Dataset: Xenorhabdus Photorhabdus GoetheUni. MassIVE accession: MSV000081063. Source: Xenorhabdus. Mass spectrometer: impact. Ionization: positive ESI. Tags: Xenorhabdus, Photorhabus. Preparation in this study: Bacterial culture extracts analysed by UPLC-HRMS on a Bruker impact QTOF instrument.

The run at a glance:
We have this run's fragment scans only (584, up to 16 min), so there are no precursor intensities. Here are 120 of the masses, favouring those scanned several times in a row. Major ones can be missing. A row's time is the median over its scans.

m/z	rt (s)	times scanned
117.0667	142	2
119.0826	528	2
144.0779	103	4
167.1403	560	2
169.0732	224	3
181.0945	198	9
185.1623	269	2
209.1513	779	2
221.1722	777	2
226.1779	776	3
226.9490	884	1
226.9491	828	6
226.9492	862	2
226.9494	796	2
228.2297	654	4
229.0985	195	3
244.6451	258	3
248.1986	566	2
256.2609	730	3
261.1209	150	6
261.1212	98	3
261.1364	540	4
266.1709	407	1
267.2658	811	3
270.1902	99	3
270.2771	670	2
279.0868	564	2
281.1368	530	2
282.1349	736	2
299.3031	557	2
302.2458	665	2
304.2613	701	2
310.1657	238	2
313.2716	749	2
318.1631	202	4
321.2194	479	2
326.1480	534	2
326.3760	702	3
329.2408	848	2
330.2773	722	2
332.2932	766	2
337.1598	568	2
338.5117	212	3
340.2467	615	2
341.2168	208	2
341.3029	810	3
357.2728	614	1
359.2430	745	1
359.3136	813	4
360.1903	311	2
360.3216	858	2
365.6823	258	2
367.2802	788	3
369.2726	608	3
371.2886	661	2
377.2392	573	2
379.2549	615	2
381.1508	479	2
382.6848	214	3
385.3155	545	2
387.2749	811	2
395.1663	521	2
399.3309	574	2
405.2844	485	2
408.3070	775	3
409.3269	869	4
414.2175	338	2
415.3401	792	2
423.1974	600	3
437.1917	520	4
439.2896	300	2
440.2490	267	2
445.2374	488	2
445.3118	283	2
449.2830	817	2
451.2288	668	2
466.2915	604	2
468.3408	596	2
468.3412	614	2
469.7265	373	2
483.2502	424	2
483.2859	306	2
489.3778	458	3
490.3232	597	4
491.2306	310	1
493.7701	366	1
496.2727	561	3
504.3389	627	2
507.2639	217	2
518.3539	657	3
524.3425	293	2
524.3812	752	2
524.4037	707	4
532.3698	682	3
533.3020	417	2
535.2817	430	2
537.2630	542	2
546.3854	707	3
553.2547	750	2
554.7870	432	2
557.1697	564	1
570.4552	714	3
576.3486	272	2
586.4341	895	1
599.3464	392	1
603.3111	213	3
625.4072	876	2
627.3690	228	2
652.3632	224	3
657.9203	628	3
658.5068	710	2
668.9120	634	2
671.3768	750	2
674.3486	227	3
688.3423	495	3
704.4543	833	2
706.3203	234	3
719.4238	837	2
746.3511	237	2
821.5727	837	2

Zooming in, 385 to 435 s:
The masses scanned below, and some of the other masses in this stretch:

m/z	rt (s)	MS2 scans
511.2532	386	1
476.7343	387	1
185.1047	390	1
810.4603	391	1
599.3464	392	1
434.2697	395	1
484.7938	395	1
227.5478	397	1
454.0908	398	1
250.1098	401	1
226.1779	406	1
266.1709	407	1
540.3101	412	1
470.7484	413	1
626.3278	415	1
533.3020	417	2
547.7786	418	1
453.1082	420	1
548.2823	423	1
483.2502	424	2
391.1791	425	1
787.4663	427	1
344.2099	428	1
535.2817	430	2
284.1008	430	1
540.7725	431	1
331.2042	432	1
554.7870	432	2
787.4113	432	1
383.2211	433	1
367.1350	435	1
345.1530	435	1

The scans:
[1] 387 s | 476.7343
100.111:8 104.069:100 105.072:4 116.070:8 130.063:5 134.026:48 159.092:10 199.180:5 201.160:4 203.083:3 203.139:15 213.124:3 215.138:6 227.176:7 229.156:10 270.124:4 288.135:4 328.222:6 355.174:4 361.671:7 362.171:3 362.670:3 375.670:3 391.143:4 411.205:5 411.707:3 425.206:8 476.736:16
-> Low-mass fragments fit 116.070 C5H10NO2+, 100.111 C6H14N+.

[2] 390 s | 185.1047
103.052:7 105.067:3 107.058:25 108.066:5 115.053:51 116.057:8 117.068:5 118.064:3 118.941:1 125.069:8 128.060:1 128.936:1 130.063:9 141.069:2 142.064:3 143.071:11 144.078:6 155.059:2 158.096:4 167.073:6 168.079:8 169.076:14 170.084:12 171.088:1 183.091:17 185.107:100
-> Neutral losses: C6H6 to 107.058. Low-mass fragments fit 142.064 C10H8N+, 130.063 C9H8N+, 118.064 C8H8N+, 117.068 C9H9+, 115.053 C9H7+. Often a marker: 130.063 (indole methylene); isomers are possible.

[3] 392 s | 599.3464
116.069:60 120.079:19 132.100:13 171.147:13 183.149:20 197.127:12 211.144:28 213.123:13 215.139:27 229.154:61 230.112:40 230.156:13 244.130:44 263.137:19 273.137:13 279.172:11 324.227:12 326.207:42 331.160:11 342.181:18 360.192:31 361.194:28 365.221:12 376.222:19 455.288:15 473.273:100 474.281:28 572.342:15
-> Low-mass fragments fit 116.069 C5H10NO2+.

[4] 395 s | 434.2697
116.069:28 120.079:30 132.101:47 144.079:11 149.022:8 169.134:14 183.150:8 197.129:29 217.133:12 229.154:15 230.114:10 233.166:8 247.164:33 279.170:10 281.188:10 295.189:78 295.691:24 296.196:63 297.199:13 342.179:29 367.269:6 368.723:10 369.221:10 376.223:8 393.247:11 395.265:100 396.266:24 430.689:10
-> Low-mass fragments fit 144.079 C10H10N+, 132.101 C6H14NO2+, 120.079 C8H10N+. Often a marker: 120.079 (phenylalanine immonium); isomers are possible.

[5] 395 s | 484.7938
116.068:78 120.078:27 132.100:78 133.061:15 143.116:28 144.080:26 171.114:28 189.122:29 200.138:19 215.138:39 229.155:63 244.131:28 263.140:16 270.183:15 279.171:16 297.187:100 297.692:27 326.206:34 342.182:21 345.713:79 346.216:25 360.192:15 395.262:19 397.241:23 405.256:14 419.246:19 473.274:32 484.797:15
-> Low-mass fragments fit 144.080 C10H10N+.

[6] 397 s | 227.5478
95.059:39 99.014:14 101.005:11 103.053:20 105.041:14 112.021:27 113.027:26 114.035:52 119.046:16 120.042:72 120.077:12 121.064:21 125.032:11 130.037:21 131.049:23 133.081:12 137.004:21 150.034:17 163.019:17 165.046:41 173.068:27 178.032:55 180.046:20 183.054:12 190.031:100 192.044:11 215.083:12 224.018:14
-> No annotation.

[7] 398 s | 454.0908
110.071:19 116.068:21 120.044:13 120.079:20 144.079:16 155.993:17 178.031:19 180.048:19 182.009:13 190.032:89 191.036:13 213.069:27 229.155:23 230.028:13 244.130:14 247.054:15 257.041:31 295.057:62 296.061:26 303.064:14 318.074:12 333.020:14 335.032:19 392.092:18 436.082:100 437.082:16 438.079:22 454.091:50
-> Ion formula C19H24N3O4S3+; adduct and structure open.

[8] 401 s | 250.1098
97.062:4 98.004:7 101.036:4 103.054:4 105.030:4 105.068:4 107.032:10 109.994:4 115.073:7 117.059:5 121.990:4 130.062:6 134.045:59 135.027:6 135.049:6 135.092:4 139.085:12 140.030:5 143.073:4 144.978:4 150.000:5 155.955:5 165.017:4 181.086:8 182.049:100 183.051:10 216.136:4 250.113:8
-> Best ion formula, uncertain: C11H16N5S+. This scan alone may not settle the call.

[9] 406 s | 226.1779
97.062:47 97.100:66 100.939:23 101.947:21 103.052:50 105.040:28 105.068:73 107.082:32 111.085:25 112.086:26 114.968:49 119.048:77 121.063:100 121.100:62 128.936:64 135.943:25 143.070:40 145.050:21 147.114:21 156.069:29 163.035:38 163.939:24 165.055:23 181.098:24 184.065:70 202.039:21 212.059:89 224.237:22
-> Best ion formula, uncertain: C13H24NO2+. This scan alone may not settle the call. Much of the strong signal is not assigned to this ion.

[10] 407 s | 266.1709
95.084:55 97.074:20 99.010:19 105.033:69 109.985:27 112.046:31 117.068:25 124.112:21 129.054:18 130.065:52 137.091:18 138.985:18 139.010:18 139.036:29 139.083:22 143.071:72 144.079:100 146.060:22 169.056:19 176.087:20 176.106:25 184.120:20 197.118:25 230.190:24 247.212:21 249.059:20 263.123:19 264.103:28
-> Low-mass fragments fit 129.054 C6H9O3+, 95.084 C7H11+.

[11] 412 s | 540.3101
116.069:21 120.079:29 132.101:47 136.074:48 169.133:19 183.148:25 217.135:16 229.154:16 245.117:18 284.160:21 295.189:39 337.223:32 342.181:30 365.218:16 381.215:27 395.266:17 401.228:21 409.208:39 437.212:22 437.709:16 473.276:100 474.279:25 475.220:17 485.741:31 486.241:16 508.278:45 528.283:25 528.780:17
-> Low-mass fragments fit 132.101 C6H14NO2+, 120.079 C8H10N+. Often a marker: 120.079 (phenylalanine immonium); isomers are possible.

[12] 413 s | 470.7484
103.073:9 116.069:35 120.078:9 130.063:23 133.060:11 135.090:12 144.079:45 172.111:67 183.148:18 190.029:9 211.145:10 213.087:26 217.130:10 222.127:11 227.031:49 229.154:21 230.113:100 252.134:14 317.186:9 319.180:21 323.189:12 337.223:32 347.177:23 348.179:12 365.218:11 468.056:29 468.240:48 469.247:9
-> Low-mass fragments fit 144.079 C10H10N+.

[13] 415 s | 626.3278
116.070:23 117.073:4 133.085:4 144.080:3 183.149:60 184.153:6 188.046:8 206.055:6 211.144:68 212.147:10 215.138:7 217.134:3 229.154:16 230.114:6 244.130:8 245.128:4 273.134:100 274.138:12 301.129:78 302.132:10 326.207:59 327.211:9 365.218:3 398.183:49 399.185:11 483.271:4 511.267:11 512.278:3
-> C31H44N7O7+; most likely C31H43N7O7 as [M+H]+. No structure assigned. Confidence 0.83.
Peaks: 116.070 C5H10NO2+ | 230.114 C10H12N7+ | 244.130 C15H18NO2+ | 273.134 C16H19NO3+• | 326.207 C17H24N7+

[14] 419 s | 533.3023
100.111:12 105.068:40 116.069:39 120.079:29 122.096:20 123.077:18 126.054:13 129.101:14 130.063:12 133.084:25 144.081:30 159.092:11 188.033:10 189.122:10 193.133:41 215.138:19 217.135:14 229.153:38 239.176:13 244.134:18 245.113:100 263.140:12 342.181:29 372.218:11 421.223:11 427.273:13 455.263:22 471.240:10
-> Low-mass fragments fit 126.054 C6H8NO2+, 122.096 C8H12N+, 120.079 C8H10N+, 116.069 C5H10NO2+, 100.111 C6H14N+. Often a marker: 120.079 (phenylalanine immonium); isomers are possible.

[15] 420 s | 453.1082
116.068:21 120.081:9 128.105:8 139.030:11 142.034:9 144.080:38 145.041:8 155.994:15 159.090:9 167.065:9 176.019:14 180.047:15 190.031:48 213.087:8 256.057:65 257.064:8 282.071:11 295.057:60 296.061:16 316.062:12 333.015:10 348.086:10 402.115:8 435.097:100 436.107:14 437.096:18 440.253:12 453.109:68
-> Neutral losses: H2O to 435.097. Low-mass fragments fit 159.090 C10H11N2+, 144.080 C10H10N+.

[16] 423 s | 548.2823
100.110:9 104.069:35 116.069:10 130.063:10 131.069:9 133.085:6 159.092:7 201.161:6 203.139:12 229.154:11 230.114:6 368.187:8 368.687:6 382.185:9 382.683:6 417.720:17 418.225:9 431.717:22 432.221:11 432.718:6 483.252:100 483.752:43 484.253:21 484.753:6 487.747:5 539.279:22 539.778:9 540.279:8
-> Low-mass fragments fit 133.085 C6H13O3+, 131.069 C6H11O3+, 116.069 C5H10NO2+.

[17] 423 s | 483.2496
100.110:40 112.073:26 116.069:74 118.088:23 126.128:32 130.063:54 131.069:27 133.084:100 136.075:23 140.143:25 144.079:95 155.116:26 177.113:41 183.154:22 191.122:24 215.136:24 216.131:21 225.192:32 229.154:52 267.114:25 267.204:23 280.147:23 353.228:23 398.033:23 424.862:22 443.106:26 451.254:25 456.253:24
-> Low-mass fragments fit 155.116 C8H15N2O+, 116.069 C5H10NO2+.

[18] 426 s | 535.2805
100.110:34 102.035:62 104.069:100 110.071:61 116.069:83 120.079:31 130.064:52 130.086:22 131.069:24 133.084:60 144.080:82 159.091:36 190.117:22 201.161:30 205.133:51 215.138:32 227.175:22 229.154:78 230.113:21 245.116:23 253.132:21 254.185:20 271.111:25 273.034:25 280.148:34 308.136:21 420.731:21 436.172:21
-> Low-mass fragments fit 159.091 C10H11N2+, 144.080 C10H10N+, 130.086 C6H12NO2+, 130.064 C9H8N+, 120.079 C8H10N+, 116.069 C5H10NO2+, 104.069 C4H10NO2+. Often a marker: 159.091 (tryptophan immonium), 130.064 (indole methylene), 120.079 (phenylalanine immonium); isomers are possible.

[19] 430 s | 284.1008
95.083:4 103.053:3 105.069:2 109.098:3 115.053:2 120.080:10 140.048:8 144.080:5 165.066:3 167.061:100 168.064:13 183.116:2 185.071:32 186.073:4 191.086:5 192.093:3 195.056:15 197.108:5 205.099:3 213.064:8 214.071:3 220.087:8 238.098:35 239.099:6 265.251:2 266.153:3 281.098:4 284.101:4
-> Best ion formula, uncertain: C15H14N3O3+. This scan alone may not settle the call.

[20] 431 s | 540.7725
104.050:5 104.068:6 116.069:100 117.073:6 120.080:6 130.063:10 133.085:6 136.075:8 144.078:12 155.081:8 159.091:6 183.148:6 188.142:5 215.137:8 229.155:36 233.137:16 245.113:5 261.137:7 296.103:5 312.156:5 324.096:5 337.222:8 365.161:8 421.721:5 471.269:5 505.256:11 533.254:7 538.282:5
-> Low-mass fragments fit 159.091 C10H11N2+, 155.081 C7H11N2O2+, 136.075 C8H10NO+, 133.085 C6H13O3+, 130.063 C9H8N+, 120.080 C8H10N+.

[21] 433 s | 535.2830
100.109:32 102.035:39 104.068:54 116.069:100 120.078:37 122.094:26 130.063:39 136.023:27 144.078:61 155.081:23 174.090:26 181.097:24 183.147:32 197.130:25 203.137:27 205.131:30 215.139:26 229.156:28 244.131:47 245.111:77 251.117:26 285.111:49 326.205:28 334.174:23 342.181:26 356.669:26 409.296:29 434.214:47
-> Low-mass fragments fit 155.081 C7H11N2O2+, 116.069 C5H10NO2+.

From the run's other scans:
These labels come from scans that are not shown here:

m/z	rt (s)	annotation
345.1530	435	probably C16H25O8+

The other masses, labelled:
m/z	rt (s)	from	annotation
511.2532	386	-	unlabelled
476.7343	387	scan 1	unlabelled
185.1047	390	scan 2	unlabelled
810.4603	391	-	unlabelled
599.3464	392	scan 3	unlabelled
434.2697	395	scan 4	unlabelled
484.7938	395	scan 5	unlabelled
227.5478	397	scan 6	unlabelled
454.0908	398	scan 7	probably C19H24N3O4S3+
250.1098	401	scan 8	tentatively C11H16N5S+
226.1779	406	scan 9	tentatively C13H24NO2+ (the spectrum may be mixed)
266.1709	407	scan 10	unlabelled
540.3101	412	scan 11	unlabelled
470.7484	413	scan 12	unlabelled
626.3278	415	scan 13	probably C31H43N7O7 [M+H]+
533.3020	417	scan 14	unlabelled
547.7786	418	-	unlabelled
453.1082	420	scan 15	unlabelled
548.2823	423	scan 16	unlabelled
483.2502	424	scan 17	unlabelled
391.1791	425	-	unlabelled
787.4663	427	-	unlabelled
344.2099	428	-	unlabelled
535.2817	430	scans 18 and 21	unlabelled
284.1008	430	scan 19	tentatively C15H14N3O3+
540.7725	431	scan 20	unlabelled
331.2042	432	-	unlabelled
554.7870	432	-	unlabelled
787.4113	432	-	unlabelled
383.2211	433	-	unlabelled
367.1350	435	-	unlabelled